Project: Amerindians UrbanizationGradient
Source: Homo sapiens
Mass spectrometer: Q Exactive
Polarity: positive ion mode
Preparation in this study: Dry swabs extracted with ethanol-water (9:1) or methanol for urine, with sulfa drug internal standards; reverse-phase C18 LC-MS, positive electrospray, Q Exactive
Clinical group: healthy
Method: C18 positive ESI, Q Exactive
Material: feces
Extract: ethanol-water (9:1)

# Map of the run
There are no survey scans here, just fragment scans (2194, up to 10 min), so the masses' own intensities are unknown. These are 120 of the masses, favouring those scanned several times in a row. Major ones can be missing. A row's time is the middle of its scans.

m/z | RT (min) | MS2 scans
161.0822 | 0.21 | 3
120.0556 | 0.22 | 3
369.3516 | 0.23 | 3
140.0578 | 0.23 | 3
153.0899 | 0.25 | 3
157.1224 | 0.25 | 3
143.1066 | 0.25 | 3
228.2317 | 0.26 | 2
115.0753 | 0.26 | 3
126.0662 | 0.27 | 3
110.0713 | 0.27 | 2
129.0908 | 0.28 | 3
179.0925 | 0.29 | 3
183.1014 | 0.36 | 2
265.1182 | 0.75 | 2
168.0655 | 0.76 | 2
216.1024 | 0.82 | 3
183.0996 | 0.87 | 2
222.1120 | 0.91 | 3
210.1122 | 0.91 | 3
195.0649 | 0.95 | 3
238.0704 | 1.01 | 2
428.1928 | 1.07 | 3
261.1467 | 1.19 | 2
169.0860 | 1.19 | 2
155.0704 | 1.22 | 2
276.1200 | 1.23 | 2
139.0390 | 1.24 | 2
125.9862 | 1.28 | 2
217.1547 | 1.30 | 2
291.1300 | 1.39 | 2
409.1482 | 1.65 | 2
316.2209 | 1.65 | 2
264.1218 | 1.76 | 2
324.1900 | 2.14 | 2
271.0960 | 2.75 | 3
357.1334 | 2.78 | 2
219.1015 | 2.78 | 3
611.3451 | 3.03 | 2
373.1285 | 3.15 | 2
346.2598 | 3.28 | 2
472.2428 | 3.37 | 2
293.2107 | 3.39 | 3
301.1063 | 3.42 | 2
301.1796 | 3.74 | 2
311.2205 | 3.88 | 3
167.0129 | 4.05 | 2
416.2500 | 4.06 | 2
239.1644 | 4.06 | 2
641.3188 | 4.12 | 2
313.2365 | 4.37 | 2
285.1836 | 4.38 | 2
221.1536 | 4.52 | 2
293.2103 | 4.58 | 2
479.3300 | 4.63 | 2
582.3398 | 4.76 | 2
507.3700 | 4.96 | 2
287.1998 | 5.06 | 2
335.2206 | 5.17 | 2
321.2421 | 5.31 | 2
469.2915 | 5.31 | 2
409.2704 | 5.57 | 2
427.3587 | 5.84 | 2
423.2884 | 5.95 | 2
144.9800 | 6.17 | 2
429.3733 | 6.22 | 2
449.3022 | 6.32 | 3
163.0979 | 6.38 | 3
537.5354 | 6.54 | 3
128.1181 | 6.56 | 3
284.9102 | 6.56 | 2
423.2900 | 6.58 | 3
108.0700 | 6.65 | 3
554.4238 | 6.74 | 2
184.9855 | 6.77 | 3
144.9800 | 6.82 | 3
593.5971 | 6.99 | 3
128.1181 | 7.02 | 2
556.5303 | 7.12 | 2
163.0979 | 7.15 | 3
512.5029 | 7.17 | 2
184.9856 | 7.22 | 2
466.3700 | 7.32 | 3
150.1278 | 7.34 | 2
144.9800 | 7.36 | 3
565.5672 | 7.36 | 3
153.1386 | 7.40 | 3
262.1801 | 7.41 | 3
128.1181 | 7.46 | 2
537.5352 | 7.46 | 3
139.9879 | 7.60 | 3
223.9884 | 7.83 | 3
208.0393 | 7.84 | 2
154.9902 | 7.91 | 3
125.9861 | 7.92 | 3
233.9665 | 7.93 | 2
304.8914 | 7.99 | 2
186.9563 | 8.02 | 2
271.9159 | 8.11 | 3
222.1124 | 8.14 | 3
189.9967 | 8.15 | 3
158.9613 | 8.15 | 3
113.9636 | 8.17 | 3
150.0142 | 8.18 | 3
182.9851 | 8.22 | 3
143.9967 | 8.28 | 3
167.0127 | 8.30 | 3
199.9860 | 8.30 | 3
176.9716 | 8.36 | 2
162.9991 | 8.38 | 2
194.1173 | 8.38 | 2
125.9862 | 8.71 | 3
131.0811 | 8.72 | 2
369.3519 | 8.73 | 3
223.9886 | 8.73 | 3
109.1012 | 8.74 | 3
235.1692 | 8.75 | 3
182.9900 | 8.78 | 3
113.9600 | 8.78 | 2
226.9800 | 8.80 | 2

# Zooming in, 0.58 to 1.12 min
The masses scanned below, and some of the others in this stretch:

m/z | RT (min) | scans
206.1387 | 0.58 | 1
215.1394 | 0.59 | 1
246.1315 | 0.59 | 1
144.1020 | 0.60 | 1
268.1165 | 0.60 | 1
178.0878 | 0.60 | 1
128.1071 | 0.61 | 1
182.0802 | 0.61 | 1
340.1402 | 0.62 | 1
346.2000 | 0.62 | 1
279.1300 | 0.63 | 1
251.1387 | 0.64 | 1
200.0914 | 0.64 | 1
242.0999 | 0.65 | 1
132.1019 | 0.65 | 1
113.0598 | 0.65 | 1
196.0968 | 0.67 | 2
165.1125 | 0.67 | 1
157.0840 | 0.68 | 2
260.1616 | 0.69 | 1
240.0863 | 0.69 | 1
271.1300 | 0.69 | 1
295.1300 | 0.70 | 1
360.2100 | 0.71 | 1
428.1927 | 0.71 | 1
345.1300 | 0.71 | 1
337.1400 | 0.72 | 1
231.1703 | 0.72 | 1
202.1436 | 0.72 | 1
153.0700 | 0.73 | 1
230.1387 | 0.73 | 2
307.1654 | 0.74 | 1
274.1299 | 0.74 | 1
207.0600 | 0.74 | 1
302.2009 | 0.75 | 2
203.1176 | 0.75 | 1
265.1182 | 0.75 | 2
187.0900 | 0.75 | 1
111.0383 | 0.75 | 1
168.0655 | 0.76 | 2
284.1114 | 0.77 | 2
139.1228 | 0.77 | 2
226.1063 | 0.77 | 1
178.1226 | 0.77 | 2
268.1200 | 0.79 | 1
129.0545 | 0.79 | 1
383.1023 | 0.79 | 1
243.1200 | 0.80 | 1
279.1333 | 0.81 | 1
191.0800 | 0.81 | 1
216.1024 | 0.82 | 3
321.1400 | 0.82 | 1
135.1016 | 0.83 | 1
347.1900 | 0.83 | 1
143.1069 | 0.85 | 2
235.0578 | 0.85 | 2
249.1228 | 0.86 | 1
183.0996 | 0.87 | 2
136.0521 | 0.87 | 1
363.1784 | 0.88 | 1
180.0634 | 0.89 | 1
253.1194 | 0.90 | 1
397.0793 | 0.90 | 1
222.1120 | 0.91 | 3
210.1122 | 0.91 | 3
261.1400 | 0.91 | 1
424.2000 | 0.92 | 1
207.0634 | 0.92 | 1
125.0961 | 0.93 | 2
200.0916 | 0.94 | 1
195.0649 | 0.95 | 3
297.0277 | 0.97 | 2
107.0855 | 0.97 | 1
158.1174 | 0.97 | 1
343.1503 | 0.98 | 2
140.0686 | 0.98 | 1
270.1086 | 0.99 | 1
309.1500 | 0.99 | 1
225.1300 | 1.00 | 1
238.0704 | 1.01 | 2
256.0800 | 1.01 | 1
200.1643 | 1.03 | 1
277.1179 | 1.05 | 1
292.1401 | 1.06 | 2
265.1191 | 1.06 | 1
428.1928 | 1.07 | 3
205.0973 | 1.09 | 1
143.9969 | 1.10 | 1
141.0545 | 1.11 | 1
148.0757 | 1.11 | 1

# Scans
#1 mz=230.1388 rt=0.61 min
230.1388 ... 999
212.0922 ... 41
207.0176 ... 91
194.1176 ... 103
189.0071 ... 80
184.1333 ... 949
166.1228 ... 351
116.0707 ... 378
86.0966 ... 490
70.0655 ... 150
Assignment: C11H20NO4+; most likely C11H19NO4 as [M+H]+. No structure assigned. (p = 0.94). Likely class: Carboxylic acids and derivatives.
Chance of each structure for C11H19NO4 [M+H]+: 1-(5-carboxypentyl)pyrrolidine-2-carboxylic acid, O=C(O)CCCCCN1CCCC1C(=O)O, p=0.48; CC(C)CC(C(=O)O)N1CCCC1C(=O)O, p=0.04; other, p=0.48
Assigned peaks: m/z 230.1388 precursor; m/z 194.1176 C11H16NO2+; m/z 184.1333 C10H18NO2+; m/z 166.1228 C10H16NO+; m/z 116.0707 C5H10NO2+; m/z 86.0966 C5H12N+; m/z 70.0655 C4H8N+

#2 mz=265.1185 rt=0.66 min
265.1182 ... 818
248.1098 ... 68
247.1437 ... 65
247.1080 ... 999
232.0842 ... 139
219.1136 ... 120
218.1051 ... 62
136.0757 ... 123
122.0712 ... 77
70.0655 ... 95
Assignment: C13H17N2O4+; most likely C13H16N2O4 as [M+H]+. No structure assigned. (p = 0.82).
Chance of each structure for C13H16N2O4 [M+H]+: CN1C(=O)C2CC3=CC=CC(O)C3N2C(=O)C1CO, p=0.06; Cc1c(CO)c2c(n1C)C(=O)C=C(NCCO)C2=O, p=0.05; other, p=0.89
Assigned peaks: m/z 265.1182 precursor; m/z 247.1080 C13H15N2O3+; m/z 232.0842 C12H12N2O3+•; m/z 219.1136 C12H15N2O2+; m/z 136.0757 C8H10NO+; m/z 70.0655 C4H8N+

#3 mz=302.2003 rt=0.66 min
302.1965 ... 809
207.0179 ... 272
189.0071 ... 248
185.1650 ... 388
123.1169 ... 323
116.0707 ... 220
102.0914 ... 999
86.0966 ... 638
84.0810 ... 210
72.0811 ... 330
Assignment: Fragments with one fitting formula: 123.1169 C9H15+, 86.0966 C5H12N+, 84.0810 C5H10N+, 72.0811 C4H10N+.

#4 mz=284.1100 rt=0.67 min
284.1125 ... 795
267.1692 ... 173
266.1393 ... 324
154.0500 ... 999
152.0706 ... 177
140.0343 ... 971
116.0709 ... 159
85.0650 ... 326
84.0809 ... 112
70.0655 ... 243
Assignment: Tentative composition C11H19NNaO6+. This ion alone may not settle the call. (p = 0.61).
Assigned peaks: m/z 284.1125 precursor; m/z 154.0500 C7H8NO3+; m/z 152.0706 C8H10NO2+; m/z 140.0343 C6H6NO3+; m/z 116.0709 C5H10NO2+; m/z 85.0650 C5H9O+; m/z 84.0809 C5H10N+; m/z 70.0655 C4H8N+

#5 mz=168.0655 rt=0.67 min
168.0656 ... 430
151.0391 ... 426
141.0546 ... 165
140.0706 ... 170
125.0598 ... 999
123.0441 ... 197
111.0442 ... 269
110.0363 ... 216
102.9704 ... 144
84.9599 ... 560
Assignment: C8H10NO3+; most likely C8H9NO3 as [M+H]+. No structure assigned. (p = 0.80).
Chance of each structure for C8H9NO3 [M+H]+: 4-Hydroxy-3-methoxybenzamide, COc1cc(C(N)=O)ccc1O, p=0.11; 3-hydroxy-4-methoxybenzamide, COc1ccc(C(N)=O)cc1O, p=0.03; other, p=0.86
Assigned peaks: m/z 168.0656 precursor; m/z 151.0391 C8H7O3+; m/z 141.0546 C7H9O3+; m/z 140.0706 C7H10NO2+; m/z 125.0598 C7H9O2+; m/z 123.0441 C7H7O2+; m/z 111.0442 C6H7O2+; m/z 110.0363 C6H6O2+•

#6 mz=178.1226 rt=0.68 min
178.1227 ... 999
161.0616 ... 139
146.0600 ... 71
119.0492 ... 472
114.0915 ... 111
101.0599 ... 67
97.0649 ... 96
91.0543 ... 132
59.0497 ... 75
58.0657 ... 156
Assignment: C11H16NO+; most likely C11H15NO as [M+H]+. No structure assigned. (p = 0.96).
Assigned peaks: m/z 178.1227 precursor; m/z 119.0492 C8H7O+; m/z 114.0915 C6H12NO+; m/z 97.0649 C6H9O+; m/z 91.0543 C7H7+; m/z 59.0497 C3H7O+; m/z 58.0657 C3H8N+

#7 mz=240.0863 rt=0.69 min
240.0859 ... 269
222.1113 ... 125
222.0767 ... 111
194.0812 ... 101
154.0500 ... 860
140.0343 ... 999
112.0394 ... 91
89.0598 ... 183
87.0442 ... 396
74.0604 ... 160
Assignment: C11H14NO5+; most likely C11H13NO5 as [M+H]+. No structure assigned. (p = 0.81).
Assigned peaks: m/z 240.0859 precursor; m/z 222.0767 C11H12NO4+; m/z 194.0812 C10H12NO3+; m/z 154.0500 C7H8NO3+; m/z 140.0343 C6H6NO3+; m/z 112.0394 C5H6NO2+; m/z 89.0598 C4H9O2+; m/z 87.0442 C4H7O2+; m/z 74.0604 C3H8NO+

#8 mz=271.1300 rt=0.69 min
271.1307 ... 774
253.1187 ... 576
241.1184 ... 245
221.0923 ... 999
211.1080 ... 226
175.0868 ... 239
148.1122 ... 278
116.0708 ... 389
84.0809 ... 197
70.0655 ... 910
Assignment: Tentative composition C12H19N2O5+. (p = 0.53).
Assigned peaks: m/z 271.1307 precursor; m/z 253.1187 C12H17N2O4+; m/z 241.1184 C11H17N2O4+; m/z 221.0923 C11H13N2O3+; m/z 211.1080 C10H15N2O3+; m/z 175.0868 C10H11N2O+; m/z 148.1122 C10H14N+; m/z 116.0708 C5H10NO2+; m/z 84.0809 C5H10N+; m/z 70.0655 C4H8N+

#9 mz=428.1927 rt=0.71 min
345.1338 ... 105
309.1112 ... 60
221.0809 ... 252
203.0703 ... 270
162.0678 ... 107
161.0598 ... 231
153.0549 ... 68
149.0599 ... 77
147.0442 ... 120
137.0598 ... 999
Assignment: C20H30NO9+; most likely C20H26O9 as [M+NH4]+. No structure assigned. (p = 0.97).
Chance of each structure for C20H26O9 [M+NH4]+: COc1cc(C(O)C(CO)Oc2ccc(C(O)C(O)CO)cc2OC)ccc1O, p=0.49; other, p=0.51
Assigned peaks: m/z 345.1338 C19H21O6+; m/z 309.1112 C19H17O4+; m/z 221.0809 C12H13O4+; m/z 203.0703 C12H11O3+; m/z 162.0678 C10H10O2+•; m/z 161.0598 C10H9O2+; m/z 153.0549 C8H9O3+; m/z 149.0599 C9H9O2+; m/z 147.0442 C9H7O2+; m/z 137.0598 C8H9O2+

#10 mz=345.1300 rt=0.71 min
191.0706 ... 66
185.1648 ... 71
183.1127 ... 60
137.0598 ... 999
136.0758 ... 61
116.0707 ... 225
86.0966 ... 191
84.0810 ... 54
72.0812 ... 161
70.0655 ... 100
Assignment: C14H21N2O8+; most likely C14H20N2O8 as [M+H]+. No structure assigned. This scan alone may not settle the call. (p = 0.71).
Chance of each structure for C14H20N2O8 [M+H]+: Cc1nc(COC2OC(C(=O)O)C(O)C(O)C2O)c(C)nc1CO, p=0.10; other, p=0.90
Assigned peaks: m/z 191.0706 C11H11O3+; m/z 183.1127 C9H15N2O2+; m/z 137.0598 C8H9O2+; m/z 136.0758 C8H10NO+; m/z 116.0707 C5H10NO2+; m/z 86.0966 C5H12N+; m/z 84.0810 C5H10N+; m/z 72.0812 C4H10N+; m/z 70.0655 C4H8N+

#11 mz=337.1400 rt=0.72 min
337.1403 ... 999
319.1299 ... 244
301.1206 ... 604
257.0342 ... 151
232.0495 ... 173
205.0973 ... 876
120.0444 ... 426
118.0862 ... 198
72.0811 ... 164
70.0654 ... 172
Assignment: Tentative composition C16H21N2O6+. The call may need more than this one scan. (p = 0.59).
Assigned peaks: m/z 337.1403 precursor; m/z 319.1299 C16H19N2O5+; m/z 232.0495 C11H8N2O4+•; m/z 205.0973 C11H13N2O2+; m/z 120.0444 C7H6NO+; m/z 118.0862 C5H12NO2+; m/z 72.0811 C4H10N+; m/z 70.0654 C4H8N+

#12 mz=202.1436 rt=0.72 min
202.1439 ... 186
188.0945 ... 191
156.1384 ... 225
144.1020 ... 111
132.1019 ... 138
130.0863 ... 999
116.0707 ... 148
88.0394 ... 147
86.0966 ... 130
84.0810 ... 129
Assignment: C10H20NO3+; most likely C10H19NO3 as [M+H]+. No structure assigned. (p = 0.95).
Assigned peaks: m/z 202.1439 precursor; m/z 156.1384 C9H18NO+; m/z 144.1020 C7H14NO2+; m/z 132.1019 C6H14NO2+; m/z 130.0863 C6H12NO2+; m/z 116.0707 C5H10NO2+; m/z 88.0394 C3H6NO2+; m/z 86.0966 C5H12N+; m/z 84.0810 C5H10N+

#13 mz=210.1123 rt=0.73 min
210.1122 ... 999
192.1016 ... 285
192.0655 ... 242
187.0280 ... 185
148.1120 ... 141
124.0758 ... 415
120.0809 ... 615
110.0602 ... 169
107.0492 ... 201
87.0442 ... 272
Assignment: C11H16NO3+; most likely C11H15NO3 as [M+H]+. No structure assigned. (p = 0.70).
Assigned peaks: m/z 210.1122 precursor; m/z 192.1016 C11H14NO2+; m/z 148.1120 C10H14N+; m/z 124.0758 C7H10NO+; m/z 120.0809 C8H10N+; m/z 110.0602 C6H8NO+; m/z 107.0492 C7H7O+; m/z 87.0442 C4H7O2+

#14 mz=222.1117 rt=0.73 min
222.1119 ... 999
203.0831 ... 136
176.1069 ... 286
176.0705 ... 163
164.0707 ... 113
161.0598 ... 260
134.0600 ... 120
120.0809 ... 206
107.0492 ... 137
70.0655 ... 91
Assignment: Ion formula C12H16NO3+; adduct and structure open. (p = 0.99).
Assigned peaks: m/z 222.1119 precursor; m/z 176.1069 C11H14NO+; m/z 176.0705 C10H10NO2+; m/z 164.0707 C9H10NO2+; m/z 161.0598 C10H9O2+; m/z 134.0600 C8H8NO+; m/z 120.0809 C8H10N+; m/z 107.0492 C7H7O+; m/z 70.0655 C4H8N+

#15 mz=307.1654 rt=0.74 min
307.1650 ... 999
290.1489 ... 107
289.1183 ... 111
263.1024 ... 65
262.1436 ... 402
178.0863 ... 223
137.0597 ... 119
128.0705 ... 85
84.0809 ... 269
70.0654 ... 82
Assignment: C16H23N2O4+; most likely C16H22N2O4 as [M+H]+. No structure assigned. (p = 0.79).
Assigned peaks: m/z 307.1650 precursor; m/z 263.1024 C13H15N2O4+; m/z 262.1436 C15H20NO3+; m/z 178.0863 C10H12NO2+; m/z 137.0597 C8H9O2+; m/z 128.0705 C6H10NO2+; m/z 84.0809 C5H10N+; m/z 70.0654 C4H8N+

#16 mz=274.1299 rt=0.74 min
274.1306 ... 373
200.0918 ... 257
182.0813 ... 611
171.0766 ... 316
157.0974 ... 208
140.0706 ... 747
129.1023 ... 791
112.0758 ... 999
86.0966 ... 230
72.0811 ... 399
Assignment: Fragments with one fitting formula: 86.0966 C5H12N+, 72.0811 C4H10N+.

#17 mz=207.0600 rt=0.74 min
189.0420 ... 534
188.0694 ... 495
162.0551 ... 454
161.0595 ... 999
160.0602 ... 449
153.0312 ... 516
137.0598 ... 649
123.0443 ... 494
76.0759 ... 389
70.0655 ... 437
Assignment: Fragments with one fitting formula: 76.0759 C3H10NO+.

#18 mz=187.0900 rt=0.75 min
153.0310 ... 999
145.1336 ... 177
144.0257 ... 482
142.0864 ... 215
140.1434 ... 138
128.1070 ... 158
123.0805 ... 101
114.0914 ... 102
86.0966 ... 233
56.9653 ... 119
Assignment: Fragments with one fitting formula: 86.0966 C5H12N+.

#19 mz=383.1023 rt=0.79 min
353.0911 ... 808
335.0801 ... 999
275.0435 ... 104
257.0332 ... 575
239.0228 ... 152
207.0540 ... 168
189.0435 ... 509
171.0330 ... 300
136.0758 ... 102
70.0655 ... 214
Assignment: Formula candidates: C15H19N4O6S+ 0.45. Losses from the precursor: CH2O to 353.0911. Fragments with one fitting formula: 70.0655 C4H8N+.

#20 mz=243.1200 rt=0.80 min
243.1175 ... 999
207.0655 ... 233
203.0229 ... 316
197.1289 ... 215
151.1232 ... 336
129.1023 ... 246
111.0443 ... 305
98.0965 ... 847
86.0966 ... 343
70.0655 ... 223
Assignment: Fragments with one fitting formula: 151.1232 C9H15N2+, 98.0965 C6H12N+, 86.0966 C5H12N+.

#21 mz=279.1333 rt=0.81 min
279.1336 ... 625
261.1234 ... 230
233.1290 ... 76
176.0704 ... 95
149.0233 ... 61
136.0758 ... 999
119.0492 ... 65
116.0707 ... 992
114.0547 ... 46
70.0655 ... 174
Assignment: Putatively tyrosyl-proline (C14H18N2O4, [M+H]+): NC(Cc1ccc(O)cc1)C(=O)N1CCCC1C(=O)O.
Assigned peaks: m/z 279.1336 precursor; m/z 149.0233 C8H5O3+; m/z 136.0758 C8H10NO+ tyrosine immonium; m/z 119.0492 C8H7O+; m/z 116.0707 C5H10NO2+ (piece *N1CCCC1C(=O)O); m/z 114.0547 C5H8NO2+ (piece *N1CCCC1C(=O)O); m/z 70.0655 C4H8N+ pyrrolinium (proline/pyrrolidine immonium)

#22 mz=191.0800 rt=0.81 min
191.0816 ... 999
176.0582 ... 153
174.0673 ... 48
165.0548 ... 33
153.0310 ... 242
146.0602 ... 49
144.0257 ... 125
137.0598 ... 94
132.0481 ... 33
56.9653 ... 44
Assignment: Not annotated.

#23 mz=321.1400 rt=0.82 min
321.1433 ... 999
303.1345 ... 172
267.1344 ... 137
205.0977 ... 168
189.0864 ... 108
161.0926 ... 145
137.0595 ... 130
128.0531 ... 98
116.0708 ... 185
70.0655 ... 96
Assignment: Fragments with one fitting formula: 116.0708 C5H10NO2+, 70.0655 C4H8N+.

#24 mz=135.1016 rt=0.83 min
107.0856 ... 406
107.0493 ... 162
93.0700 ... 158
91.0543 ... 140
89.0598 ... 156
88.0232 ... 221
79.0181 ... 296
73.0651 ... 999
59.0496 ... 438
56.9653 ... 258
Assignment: Tentatively 2-(2-Ethoxyethoxy)ethanol, CCOCCOCCO (C6H14O3, [M+H]+).

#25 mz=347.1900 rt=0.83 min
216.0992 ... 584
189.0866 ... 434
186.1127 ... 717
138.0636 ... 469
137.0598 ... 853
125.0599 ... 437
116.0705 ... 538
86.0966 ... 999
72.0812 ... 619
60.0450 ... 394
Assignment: Fragments with one fitting formula: 116.0705 C5H10NO2+, 86.0966 C5H12N+, 72.0812 C4H10N+, 60.0450 C2H6NO+.

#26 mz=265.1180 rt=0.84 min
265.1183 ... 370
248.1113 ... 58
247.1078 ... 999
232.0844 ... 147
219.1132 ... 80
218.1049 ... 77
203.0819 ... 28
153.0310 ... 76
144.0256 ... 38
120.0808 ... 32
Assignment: C13H17N2O4+; most likely C13H16N2O4 as [M+H]+. No structure assigned. (p = 0.92).
Chance of each structure for C13H16N2O4 [M+H]+: COc1cc2c(cc1O)NC(O)C1CCCN1C2=O, p=0.45; Cc1c(CO)c2c(n1C)C(=O)C=C(NCCO)C2=O, p=0.15; other, p=0.40
Assigned peaks: m/z 265.1183 precursor; m/z 247.1078 C13H15N2O3+; m/z 232.0844 C12H12N2O3+•; m/z 219.1132 C12H15N2O2+

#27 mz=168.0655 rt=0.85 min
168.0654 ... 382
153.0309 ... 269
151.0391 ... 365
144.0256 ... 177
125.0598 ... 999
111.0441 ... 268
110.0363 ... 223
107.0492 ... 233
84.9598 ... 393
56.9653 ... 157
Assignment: Ion formula C8H10NO3+; adduct and structure open. (p = 1.00).
Assigned peaks: m/z 168.0654 precursor; m/z 151.0391 C8H7O3+; m/z 125.0598 C7H9O2+; m/z 111.0441 C6H7O2+; m/z 110.0363 C6H6O2+•; m/z 107.0492 C7H7O+

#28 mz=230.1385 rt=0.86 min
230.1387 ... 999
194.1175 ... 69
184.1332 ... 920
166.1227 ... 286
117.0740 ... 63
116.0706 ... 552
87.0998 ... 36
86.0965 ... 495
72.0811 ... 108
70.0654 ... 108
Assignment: C11H20NO4+; most likely C11H19NO4 as [M+H]+. No structure assigned. (p = 0.98).
Assigned peaks: m/z 230.1387 precursor; m/z 194.1175 C11H16NO2+; m/z 184.1332 C10H18NO2+; m/z 166.1227 C10H16NO+; m/z 116.0706 C5H10NO2+; m/z 86.0965 C5H12N+; m/z 72.0811 C4H10N+; m/z 70.0654 C4H8N+

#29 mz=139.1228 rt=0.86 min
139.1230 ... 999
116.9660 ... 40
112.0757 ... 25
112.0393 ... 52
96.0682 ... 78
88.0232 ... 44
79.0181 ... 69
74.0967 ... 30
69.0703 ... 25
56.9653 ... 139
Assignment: C8H15N2+; most likely C8H14N2 as [M+H]+. No structure assigned.

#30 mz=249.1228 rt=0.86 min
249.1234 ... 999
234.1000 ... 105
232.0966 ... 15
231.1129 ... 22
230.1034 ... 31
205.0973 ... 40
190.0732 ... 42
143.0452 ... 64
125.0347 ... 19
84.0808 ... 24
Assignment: C13H17N2O3+; most likely C13H16N2O3 as [M+H]+. No structure assigned. (p = 0.73).
Assigned peaks: m/z 249.1234 precursor; m/z 234.1000 C12H14N2O3+•; m/z 232.0966 C13H14NO3+; m/z 231.1129 C13H15N2O2+; m/z 205.0973 C11H13N2O2+; m/z 190.0732 C10H10N2O2+•; m/z 143.0452 C5H7N2O3+; m/z 125.0347 C5H5N2O2+; m/z 84.0808 C5H10N+

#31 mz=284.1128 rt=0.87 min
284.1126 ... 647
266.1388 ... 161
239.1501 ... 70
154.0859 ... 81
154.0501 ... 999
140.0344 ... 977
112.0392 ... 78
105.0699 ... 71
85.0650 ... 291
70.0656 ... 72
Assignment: Tentative composition C13H18NO6+. (p = 0.76).
Assigned peaks: m/z 284.1126 precursor; m/z 154.0859 C8H12NO2+; m/z 154.0501 C7H8NO3+; m/z 140.0344 C6H6NO3+; m/z 112.0392 C5H6NO2+; m/z 105.0699 C8H9+; m/z 85.0650 C5H9O+; m/z 70.0656 C4H8N+

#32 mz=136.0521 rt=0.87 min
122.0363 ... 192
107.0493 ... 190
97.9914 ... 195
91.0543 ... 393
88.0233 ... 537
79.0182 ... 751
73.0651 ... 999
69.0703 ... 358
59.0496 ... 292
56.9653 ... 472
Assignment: Fragments with one fitting formula: 91.0543 C7H7+, 79.0182 C5H3O+, 73.0651 C4H9O+, 69.0703 C5H9+, 59.0496 C3H7O+.

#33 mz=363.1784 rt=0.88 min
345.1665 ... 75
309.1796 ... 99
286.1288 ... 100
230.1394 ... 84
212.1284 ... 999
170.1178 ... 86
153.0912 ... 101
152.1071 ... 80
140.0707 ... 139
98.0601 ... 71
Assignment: Tentative composition C20H27O6+. The call may need more than this one scan. Some main peaks are unassigned, so the spectrum may be mixed.

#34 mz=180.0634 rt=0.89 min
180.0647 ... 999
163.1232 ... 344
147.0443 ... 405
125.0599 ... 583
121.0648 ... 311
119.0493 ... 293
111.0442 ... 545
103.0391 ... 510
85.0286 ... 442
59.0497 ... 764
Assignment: Fragments with one fitting formula: 103.0391 C4H7O3+, 85.0286 C4H5O2+, 59.0497 C3H7O+.

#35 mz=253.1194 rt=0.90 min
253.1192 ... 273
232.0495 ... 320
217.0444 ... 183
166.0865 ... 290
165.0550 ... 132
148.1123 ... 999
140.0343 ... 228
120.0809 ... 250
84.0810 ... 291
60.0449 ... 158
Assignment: [M+H]+ of C12H16N2O4; a weak lead is Ser-phe, NC(CO)C(=O)NC(Cc1ccccc1)C(=O)O or something close to it. (p = 0.55). Likely class: Carboxylic acids and derivatives.
Assigned peaks: m/z 253.1192 precursor; m/z 166.0865 C9H12NO2+; m/z 165.0550 C9H9O3+; m/z 148.1123 C10H14N+; m/z 140.0343 C6H6NO3+; m/z 120.0809 C8H10N+; m/z 84.0810 C5H10N+; m/z 60.0449 C2H6NO+

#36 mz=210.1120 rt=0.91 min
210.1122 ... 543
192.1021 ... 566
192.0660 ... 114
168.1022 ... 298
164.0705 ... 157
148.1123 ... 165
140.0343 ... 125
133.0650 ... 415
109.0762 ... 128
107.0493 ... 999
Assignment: Ion formula C11H16NO3+; adduct and structure open. (p = 0.99).
Assigned peaks: m/z 210.1122 precursor; m/z 192.1021 C11H14NO2+; m/z 168.1022 C9H14NO2+; m/z 164.0705 C9H10NO2+; m/z 148.1123 C10H14N+; m/z 140.0343 C6H6NO3+; m/z 133.0650 C9H9O+; m/z 107.0493 C7H7O+

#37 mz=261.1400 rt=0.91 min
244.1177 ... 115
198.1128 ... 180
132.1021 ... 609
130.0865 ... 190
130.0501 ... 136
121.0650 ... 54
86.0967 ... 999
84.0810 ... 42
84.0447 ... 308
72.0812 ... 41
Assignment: Fragments with one fitting formula: 86.0967 C5H12N+, 84.0447 C4H6NO+.

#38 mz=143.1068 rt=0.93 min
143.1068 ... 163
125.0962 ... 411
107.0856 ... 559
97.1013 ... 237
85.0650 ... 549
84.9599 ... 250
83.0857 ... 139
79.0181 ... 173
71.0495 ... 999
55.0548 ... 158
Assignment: C8H15O2+; most likely C8H14O2 as [M+H]+. No structure assigned. (p = 0.89).
Assigned peaks: m/z 143.1068 precursor; m/z 125.0962 C8H13O+; m/z 107.0856 C8H11+; m/z 97.1013 C7H13+; m/z 85.0650 C5H9O+; m/z 83.0857 C6H11+; m/z 71.0495 C4H7O+; m/z 55.0548 C4H7+

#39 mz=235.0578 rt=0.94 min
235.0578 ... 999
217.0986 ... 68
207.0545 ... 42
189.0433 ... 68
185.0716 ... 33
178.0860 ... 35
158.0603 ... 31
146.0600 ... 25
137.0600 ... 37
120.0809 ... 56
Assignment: Unknown.

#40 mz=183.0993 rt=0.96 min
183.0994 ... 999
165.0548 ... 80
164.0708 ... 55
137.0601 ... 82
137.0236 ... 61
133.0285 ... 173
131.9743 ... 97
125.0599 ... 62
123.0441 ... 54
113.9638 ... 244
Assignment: Tentative composition C6H11N6O+.

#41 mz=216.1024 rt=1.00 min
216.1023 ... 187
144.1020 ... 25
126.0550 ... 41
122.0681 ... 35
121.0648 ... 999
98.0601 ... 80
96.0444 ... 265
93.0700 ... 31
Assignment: C13H14NO2+; most likely C13H13NO2 as [M+H]+. No structure assigned. (p = 0.79).
Assigned peaks: m/z 216.1023 precursor; m/z 126.0550 C6H8NO2+; m/z 121.0648 C8H9O+; m/z 98.0601 C5H8NO+; m/z 96.0444 C5H6NO+

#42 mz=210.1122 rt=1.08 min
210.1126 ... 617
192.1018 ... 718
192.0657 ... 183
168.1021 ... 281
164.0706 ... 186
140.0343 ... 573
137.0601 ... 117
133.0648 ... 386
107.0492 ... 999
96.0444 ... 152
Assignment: Ion formula C11H16NO3+; adduct and structure open. (p = 0.99).
Assigned peaks: m/z 210.1126 precursor; m/z 192.1018 C11H14NO2+; m/z 168.1021 C9H14NO2+; m/z 164.0706 C9H10NO2+; m/z 140.0343 C6H6NO3+; m/z 137.0601 C8H9O2+; m/z 133.0648 C9H9O+; m/z 107.0492 C7H7O+; m/z 96.0444 C5H6NO+

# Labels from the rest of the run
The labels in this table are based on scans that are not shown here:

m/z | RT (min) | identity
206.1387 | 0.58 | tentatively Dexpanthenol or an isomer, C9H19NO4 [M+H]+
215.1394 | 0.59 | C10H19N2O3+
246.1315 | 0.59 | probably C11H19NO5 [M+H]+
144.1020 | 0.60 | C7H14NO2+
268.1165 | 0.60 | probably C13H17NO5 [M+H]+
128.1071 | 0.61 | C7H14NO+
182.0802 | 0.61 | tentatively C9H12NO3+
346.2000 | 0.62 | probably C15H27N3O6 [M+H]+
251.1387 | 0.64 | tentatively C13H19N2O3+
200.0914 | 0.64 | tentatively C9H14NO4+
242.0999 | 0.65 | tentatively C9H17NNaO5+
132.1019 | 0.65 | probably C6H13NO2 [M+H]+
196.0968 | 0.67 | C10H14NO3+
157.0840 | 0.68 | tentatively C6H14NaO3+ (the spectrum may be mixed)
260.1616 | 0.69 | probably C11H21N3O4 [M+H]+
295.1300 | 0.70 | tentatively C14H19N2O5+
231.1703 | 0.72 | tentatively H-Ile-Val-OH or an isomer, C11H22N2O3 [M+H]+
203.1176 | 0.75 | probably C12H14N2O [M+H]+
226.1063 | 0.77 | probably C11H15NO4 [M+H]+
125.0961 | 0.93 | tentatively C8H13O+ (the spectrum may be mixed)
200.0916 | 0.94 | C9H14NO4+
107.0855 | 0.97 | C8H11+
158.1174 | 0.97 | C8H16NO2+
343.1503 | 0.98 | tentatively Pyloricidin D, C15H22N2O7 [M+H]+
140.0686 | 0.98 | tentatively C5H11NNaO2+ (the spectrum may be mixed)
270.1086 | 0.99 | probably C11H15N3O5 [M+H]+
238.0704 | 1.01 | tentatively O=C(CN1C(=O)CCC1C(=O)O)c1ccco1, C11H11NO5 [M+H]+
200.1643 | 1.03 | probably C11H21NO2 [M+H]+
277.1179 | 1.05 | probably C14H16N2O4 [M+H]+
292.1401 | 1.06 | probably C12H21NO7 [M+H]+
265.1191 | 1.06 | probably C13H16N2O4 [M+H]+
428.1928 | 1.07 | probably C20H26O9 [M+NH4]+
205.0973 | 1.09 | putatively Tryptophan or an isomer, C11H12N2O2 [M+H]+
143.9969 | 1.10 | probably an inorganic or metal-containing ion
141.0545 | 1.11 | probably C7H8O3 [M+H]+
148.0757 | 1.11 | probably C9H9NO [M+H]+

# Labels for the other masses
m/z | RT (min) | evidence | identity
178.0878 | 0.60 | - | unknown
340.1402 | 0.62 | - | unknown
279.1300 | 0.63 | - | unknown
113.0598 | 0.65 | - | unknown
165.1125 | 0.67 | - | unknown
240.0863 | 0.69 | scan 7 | probably C11H13NO5 [M+H]+
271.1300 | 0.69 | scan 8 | tentatively C12H19N2O5+
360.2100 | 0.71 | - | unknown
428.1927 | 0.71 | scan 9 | probably C20H26O9 [M+NH4]+
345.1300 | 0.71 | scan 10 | probably C14H20N2O8 [M+H]+
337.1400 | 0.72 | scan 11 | tentatively C16H21N2O6+
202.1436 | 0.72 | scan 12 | probably C10H19NO3 [M+H]+
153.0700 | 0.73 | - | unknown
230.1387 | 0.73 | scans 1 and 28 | probably C11H19NO4 [M+H]+
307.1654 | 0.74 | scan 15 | probably C16H22N2O4 [M+H]+
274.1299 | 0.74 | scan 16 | unknown
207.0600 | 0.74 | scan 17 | unknown
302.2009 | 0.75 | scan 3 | unknown
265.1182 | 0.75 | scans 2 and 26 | probably C13H16N2O4 [M+H]+
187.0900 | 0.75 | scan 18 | unknown
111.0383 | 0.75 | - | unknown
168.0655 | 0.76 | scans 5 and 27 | probably C8H9NO3 [M+H]+
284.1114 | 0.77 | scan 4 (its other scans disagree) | tentatively C11H19NNaO6+
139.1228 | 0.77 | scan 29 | probably C8H14N2 [M+H]+
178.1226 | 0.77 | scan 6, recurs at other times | probably C11H15NO [M+H]+ (perhaps background, or a peak's tail)
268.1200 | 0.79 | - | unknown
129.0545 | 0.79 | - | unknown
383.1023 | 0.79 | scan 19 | unknown
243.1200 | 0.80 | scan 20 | unknown
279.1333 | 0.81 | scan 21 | putatively tyrosyl-proline, C14H18N2O4 [M+H]+
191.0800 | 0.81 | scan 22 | unknown
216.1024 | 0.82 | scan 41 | probably C13H13NO2 [M+H]+
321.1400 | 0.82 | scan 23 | unknown
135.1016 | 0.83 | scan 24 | tentatively 2-(2-Ethoxyethoxy)ethanol, C6H14O3 [M+H]+, usually a lab contaminant
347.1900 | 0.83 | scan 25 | unknown
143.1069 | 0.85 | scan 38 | probably C8H14O2 [M+H]+
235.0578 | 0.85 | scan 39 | unknown
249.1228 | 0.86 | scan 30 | probably C13H16N2O3 [M+H]+
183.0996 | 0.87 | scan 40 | tentatively C6H11N6O+
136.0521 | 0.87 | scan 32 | unknown
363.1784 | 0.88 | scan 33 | tentatively C20H27O6+ (the spectrum may be mixed)
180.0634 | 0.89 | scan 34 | unknown
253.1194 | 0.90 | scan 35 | tentatively Ser-phe or an isomer, C12H16N2O4 [M+H]+
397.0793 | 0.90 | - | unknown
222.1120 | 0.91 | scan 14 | C12H16NO3+
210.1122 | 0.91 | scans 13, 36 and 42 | probably C11H15NO3 [M+H]+
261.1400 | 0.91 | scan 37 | unknown
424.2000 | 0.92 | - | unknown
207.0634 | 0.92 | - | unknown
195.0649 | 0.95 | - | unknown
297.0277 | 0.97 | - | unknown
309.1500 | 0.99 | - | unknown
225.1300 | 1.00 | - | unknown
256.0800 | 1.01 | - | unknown